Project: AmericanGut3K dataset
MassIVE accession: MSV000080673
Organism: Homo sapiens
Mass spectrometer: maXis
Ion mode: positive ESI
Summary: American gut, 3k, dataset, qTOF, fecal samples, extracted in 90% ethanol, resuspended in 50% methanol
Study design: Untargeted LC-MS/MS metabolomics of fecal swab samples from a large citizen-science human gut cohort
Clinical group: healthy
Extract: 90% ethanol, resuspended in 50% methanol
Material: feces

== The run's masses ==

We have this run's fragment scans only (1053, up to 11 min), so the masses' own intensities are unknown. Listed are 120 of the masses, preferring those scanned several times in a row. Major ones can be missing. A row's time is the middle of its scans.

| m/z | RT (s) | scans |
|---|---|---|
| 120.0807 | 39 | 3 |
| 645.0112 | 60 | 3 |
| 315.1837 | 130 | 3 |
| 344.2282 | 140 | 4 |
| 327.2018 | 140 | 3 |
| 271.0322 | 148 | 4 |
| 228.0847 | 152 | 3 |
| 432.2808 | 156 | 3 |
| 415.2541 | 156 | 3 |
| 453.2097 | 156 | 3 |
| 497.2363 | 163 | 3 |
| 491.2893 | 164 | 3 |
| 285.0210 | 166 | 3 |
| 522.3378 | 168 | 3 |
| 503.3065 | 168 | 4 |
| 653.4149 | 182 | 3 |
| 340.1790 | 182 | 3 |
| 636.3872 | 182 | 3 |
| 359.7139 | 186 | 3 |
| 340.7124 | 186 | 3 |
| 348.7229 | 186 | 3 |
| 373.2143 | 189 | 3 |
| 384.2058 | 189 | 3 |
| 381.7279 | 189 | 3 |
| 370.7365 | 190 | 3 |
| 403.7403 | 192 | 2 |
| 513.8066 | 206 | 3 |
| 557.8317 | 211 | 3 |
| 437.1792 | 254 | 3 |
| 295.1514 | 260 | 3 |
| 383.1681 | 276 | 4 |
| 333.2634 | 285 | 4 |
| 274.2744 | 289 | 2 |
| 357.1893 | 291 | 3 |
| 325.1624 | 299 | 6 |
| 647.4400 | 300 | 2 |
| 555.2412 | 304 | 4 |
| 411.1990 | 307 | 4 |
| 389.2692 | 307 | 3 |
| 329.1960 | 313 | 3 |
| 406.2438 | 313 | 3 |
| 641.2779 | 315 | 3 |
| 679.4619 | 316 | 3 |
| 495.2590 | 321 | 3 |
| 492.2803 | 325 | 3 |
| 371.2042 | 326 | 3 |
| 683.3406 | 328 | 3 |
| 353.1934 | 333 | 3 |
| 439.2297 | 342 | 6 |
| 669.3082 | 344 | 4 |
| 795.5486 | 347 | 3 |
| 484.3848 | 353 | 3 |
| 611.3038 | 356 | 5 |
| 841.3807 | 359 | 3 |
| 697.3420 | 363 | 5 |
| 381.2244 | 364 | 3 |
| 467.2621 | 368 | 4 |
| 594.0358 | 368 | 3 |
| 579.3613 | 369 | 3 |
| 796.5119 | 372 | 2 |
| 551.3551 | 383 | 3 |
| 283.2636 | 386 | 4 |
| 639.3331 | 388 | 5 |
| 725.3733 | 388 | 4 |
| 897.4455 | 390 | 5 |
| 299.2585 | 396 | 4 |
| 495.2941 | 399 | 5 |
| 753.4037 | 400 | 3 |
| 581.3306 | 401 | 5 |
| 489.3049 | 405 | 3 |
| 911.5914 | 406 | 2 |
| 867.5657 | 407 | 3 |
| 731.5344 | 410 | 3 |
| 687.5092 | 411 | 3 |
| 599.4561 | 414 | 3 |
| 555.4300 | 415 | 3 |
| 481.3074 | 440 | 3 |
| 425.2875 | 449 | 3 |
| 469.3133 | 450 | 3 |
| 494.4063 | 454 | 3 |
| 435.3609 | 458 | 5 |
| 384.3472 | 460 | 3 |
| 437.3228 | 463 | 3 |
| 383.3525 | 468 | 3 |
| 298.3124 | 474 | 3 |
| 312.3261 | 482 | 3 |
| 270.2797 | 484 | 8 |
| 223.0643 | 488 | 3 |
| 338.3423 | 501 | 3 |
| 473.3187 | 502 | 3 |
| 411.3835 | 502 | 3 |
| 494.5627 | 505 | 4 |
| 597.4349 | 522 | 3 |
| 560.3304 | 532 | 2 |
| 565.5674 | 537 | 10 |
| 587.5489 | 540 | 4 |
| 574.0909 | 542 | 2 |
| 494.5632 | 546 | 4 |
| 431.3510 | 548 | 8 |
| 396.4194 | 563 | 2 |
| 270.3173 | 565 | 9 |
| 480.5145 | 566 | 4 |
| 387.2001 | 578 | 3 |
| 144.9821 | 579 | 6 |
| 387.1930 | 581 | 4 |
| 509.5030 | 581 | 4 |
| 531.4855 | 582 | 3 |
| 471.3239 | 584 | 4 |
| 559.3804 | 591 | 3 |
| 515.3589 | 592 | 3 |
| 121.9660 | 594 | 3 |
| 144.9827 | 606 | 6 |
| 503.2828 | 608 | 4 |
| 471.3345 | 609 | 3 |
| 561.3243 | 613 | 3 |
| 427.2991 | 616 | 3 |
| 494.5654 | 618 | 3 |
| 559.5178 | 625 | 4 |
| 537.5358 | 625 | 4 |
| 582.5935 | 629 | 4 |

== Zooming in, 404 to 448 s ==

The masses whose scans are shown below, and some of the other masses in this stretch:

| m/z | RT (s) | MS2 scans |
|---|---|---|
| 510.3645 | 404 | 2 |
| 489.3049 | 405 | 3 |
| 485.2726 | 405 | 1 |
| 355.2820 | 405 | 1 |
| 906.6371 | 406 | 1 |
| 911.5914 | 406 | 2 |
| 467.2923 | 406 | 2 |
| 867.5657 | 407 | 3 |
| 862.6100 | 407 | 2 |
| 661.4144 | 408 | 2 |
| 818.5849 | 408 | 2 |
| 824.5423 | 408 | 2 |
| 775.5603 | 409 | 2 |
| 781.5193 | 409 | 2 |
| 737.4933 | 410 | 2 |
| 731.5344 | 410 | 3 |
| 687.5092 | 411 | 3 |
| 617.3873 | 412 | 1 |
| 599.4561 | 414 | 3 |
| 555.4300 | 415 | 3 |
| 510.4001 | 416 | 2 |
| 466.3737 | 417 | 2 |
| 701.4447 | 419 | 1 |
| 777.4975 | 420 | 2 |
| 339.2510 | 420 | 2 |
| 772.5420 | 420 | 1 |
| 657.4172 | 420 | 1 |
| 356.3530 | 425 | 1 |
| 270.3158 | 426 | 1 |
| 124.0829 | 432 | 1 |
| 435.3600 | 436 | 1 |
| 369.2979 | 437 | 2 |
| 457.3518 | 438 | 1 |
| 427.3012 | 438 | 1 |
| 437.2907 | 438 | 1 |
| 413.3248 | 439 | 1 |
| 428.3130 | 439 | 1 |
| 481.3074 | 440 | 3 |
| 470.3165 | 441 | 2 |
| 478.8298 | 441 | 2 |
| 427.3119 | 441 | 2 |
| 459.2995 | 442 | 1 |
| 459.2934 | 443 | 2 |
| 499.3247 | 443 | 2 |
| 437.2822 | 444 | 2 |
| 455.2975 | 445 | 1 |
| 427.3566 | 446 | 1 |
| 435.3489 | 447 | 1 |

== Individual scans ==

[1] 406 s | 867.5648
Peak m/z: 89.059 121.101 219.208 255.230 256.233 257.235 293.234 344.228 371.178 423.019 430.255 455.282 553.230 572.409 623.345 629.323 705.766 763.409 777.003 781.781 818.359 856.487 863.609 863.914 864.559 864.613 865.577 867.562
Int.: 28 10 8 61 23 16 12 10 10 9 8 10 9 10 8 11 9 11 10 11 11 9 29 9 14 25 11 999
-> Best ion formula, uncertain: C42H84NaO16+. Another ion of the same compound would help confirm this.

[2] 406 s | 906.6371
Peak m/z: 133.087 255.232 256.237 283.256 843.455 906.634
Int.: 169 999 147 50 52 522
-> Tentatively Menaquinone-4, CC(C)=CCCC(C)=CCCC(C)=CCCC(C)=CCC1=C(C)C(=O)c2ccccc2C1=O or a related isomer (C31H40O2, [2M+NH4]+). Another ion of the same compound would help confirm this. Confidence 0.63.
Peak formulas, by exact mass: 255.232 C16H31O2+; 906.634 precursor

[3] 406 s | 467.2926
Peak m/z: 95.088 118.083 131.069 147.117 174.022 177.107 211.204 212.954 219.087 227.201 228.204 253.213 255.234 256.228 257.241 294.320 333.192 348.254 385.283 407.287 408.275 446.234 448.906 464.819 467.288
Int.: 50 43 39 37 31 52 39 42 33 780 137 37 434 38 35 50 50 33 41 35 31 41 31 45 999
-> [M+Na]+ of C31H40O2; best candidate, uncertain: Menaquinone-4, CC(C)=CCCC(C)=CCCC(C)=CCCC(C)=CCC1=C(C)C(=O)c2ccccc2C1=O. This scan alone may not settle the call. Confidence 0.53.
Peak formulas, by exact mass: 147.117 C11H15+; 211.204 C14H27O+; 227.201 C14H27O2+; 253.213 C14H30NaO2+; 467.288 precursor
Possible structures for C31H40O2 [M+Na]+ (probability): 0.53 Menaquinone-4, CC(C)=CCCC(C)=CCCC(C)=CCCC(C)=CCC1=C(C)C(=O)c2ccccc2C1=O; 0.47 not listed

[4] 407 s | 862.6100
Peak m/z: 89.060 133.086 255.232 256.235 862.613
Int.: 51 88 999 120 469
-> Likely CCCCCCCCCCCCCC(=O)OCCOCCOCCOCCOCCOCCOCCOCCOCCOCCOCCOCCOCCOCCO or a close isomer (C42H84O16, [M+NH4]+). Confidence 0.75.
Peak formulas, by exact mass: 89.060 C4H9O2+; 133.086 C6H13O3+; 255.232 C16H31O2+; 862.613 precursor

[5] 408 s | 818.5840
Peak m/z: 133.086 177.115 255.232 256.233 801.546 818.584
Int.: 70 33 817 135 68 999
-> Tentatively CCCCCCCCCCCCCC(=O)OCCOCCOCCOCCOCCOCCOCCOCCOCCOCCOCCOCCOCCO or a related isomer (C40H80O15, [M+NH4]+). This scan alone may not settle the call. Confidence 0.64.
Peak formulas, by exact mass: 133.086 C6H13O3+; 255.232 C16H31O2+; 818.584 precursor

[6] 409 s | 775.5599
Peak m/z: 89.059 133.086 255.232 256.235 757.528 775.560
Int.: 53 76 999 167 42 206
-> Best ion formula, uncertain: C39H81O14+. The selected precursor is its M+2 isotope peak. Confidence 0.60.

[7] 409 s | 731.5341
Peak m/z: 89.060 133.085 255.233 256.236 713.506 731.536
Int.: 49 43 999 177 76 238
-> Best ion formula, uncertain: C37H77O13+. The selected precursor is its M+2 isotope peak. Confidence 0.59.

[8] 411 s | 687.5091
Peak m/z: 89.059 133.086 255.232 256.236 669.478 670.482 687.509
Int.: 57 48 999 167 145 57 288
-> Best ion formula, uncertain: C35H73O12+. The selected precursor is its M+2 isotope peak. Confidence 0.62.

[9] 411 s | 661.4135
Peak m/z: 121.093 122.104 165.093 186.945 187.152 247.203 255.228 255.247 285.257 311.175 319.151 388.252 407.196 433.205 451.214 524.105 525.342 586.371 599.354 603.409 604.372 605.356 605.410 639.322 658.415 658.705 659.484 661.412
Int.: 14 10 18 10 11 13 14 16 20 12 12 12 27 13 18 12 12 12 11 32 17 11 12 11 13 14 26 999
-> Composition C32H62NaO12+; not identified further. This scan alone may not settle the call.

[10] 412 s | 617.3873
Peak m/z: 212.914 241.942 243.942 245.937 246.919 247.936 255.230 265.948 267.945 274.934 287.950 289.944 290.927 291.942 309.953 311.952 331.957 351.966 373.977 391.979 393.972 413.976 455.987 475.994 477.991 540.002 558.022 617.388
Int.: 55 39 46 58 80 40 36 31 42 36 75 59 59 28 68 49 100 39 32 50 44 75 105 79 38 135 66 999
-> Best ion formula, uncertain: C30H58NaO11+. This scan alone may not settle the call.

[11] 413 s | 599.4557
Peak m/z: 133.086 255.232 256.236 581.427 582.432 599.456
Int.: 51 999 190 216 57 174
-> Best ion formula, uncertain: C31H65O10+. The selected precursor is its M+2 isotope peak. Confidence 0.71.

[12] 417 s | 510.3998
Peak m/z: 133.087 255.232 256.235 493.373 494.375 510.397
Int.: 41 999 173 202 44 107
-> Tentatively CCCCCCCCCCCCCC(=O)OCCOCCOCCOCCOCCOCCO or a related isomer (C26H52O8, [M+NH4]+). Confidence 0.59.
Peak formulas, by exact mass: 255.232 C16H31O2+; 493.373 C26H53O8+ loss of NH3; 510.397 precursor

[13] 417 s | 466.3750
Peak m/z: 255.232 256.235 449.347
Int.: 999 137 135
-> Tentatively CCCCCCCCCCCCCC(=O)OCCOCCOCCOCCOCCO or a related isomer (C24H48O7, [M+NH4]+). Confidence 0.67. Likely class: Fatty Acyls.
Peak formulas, by exact mass: 255.232 C16H31O2+; 449.347 C24H49O7+ loss of NH3

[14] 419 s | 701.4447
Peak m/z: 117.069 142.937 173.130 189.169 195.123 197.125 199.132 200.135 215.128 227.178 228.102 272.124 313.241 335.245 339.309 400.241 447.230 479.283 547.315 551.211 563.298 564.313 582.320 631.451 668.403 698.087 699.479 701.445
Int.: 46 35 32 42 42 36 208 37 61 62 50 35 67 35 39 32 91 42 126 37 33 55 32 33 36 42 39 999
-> Best ion formula, uncertain: C35H66NaO12+. Another ion of the same compound would help confirm this.

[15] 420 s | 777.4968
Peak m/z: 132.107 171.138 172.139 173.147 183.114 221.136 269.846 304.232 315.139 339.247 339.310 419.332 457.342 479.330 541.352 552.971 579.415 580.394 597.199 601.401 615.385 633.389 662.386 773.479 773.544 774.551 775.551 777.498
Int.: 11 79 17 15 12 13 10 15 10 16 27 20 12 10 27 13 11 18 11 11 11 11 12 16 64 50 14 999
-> Best ion formula, uncertain: C38H74NaO14+. This scan alone may not settle the call.

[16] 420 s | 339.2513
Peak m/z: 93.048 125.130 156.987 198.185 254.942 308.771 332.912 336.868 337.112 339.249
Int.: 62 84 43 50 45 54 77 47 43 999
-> Best ion formula, uncertain: C18H36NaO4+. This scan alone may not settle the call.

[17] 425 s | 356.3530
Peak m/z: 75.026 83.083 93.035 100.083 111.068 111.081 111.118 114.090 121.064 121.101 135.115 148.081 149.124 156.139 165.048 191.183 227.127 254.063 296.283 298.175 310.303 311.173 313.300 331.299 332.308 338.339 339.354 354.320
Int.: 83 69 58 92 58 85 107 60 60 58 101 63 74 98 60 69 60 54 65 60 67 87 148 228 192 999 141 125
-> Composition C22H46NO2+; not identified further.

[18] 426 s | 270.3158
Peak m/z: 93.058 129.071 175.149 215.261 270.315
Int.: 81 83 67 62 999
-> Composition C18H40N+; not identified further. This scan alone may not settle the call.

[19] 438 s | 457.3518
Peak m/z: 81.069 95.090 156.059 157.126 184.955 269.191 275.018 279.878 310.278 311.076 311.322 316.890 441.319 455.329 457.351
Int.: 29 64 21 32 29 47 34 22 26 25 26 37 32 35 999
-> Composition C26H49O6+; not identified further. This scan alone may not settle the call.

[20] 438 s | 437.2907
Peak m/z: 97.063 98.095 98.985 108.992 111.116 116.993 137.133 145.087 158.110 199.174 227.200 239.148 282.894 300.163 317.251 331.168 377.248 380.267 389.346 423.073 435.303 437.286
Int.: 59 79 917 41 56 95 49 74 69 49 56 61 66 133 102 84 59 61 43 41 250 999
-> Best ion formula, uncertain: C25H41O6+. This scan alone may not settle the call. Much of the strong signal is not assigned to this ion.

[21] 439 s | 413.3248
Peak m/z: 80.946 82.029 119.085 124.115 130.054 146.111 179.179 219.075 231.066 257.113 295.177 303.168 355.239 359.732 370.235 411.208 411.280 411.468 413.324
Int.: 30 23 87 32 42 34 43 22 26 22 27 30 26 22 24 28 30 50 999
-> Best ion formula, uncertain: C24H45O5+. This scan alone may not settle the call.

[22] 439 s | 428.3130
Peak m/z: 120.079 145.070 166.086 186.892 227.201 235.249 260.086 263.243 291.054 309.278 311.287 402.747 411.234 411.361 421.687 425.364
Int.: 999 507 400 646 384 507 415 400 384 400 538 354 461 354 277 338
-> Best ion formula, uncertain: C27H42NO3+. This scan alone may not settle the call.

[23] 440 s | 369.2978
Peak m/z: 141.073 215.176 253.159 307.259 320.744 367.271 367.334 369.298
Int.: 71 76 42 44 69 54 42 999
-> Best ion formula, uncertain: C22H41O4+. This scan alone may not settle the call.

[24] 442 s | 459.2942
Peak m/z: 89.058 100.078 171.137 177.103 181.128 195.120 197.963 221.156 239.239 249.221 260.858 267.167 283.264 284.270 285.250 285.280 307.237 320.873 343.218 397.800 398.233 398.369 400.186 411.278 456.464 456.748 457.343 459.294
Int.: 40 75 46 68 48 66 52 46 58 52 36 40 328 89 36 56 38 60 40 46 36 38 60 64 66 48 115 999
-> Best ion formula, uncertain: C24H43O8+. This scan alone may not settle the call.

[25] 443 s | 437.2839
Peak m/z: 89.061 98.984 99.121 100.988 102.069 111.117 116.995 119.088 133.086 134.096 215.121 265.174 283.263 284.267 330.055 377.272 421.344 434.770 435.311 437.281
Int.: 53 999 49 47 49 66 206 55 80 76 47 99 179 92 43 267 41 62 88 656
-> By mass alone: 134.096 C9H12N+, 111.117 C8H15+.

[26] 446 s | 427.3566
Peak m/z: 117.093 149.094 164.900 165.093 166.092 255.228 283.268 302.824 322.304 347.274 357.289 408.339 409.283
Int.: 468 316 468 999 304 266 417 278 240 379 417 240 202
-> Composition C29H47O2+; not identified further. This scan alone may not settle the call.

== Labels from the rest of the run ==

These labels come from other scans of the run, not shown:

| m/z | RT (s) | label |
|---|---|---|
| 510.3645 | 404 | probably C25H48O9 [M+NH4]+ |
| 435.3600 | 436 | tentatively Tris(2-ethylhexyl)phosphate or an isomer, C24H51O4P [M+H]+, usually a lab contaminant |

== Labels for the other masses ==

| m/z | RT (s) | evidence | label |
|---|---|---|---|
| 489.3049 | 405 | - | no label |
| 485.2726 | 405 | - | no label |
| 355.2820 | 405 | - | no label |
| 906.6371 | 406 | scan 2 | tentatively Menaquinone-4 or an isomer, C31H40O2 [2M+NH4]+ |
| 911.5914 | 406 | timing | probably [2M+Na]+ of the molecule that gives 906.6371 (tentatively Menaquinone-4 or an isomer) |
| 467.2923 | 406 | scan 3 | tentatively Menaquinone-4, C31H40O2 [M+Na]+ |
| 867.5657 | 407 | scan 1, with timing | probably [M+Na]+ of the molecule that gives 862.6100 (C42H84O16), usually a lab contaminant |
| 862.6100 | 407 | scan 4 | likely CCCCCCCCCCCCCC(=O)OCCOCCOCCOCCOCCOCCOCCOCCOCCOCCOCCOCCOCCOCCO or an isomer, C42H84O16 [M+NH4]+, usually a lab contaminant |
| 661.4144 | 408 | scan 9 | probably C32H62NaO12+ |
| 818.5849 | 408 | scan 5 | tentatively CCCCCCCCCCCCCC(=O)OCCOCCOCCOCCOCCOCCOCCOCCOCCOCCOCCOCCOCCO or an isomer, C40H80O15 [M+NH4]+, usually a lab contaminant |
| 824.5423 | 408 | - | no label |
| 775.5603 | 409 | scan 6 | perhaps an isotope peak of C39H81O14+ |
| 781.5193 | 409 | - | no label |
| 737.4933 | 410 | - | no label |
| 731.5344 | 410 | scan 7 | perhaps an isotope peak of C37H77O13+ |
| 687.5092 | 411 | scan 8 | perhaps an isotope peak of C35H73O12+ |
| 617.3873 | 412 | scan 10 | tentatively C30H58NaO11+ |
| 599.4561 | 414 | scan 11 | perhaps an isotope peak of C31H65O10+ |
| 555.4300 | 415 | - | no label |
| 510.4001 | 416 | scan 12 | tentatively CCCCCCCCCCCCCC(=O)OCCOCCOCCOCCOCCOCCO or an isomer, C26H52O8 [M+NH4]+, usually a lab contaminant |
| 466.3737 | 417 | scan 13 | tentatively CCCCCCCCCCCCCC(=O)OCCOCCOCCOCCOCCO or an isomer, C24H48O7 [M+NH4]+, usually a lab contaminant |
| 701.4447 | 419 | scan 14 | tentatively C35H66NaO12+ |
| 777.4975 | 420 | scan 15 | tentatively C38H74NaO14+ |
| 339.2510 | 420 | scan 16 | tentatively C18H36NaO4+ |
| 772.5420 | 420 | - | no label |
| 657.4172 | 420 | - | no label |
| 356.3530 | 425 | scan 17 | probably C22H46NO2+ |
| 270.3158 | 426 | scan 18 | probably C18H40N+ |
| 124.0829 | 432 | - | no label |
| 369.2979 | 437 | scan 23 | tentatively C22H41O4+ |
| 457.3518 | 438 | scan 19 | probably C26H49O6+ |
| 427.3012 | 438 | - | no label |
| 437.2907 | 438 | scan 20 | tentatively C25H41O6+ (the spectrum may be mixed) |
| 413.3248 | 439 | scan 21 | tentatively C24H45O5+ |
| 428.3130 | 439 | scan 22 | tentatively C27H42NO3+ |
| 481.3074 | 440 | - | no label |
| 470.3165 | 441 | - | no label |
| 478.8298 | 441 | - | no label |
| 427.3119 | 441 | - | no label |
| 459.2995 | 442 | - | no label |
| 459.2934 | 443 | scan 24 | tentatively C24H43O8+ |
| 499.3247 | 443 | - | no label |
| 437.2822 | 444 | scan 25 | no label |
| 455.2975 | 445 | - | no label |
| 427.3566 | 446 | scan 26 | probably C29H47O2+ |
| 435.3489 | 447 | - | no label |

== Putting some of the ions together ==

- At 406 s, 2 masses probably come from one molecule, tentatively Menaquinone-4 or an isomer (C31H40O2): 906.6371 [2M+NH4]+ and 911.5914 [2M+Na]+.
- At 407 s, 2 masses probably come from one molecule, likely CCCCCCCCCCCCCC(=O)OCCOCCOCCOCCOCCOCCOCCOCCOCCOCCOCCOCCOCCOCCO or an isomer (C42H84O16), usually a lab contaminant: 862.6100 [M+NH4]+ and 867.5657 [M+Na]+.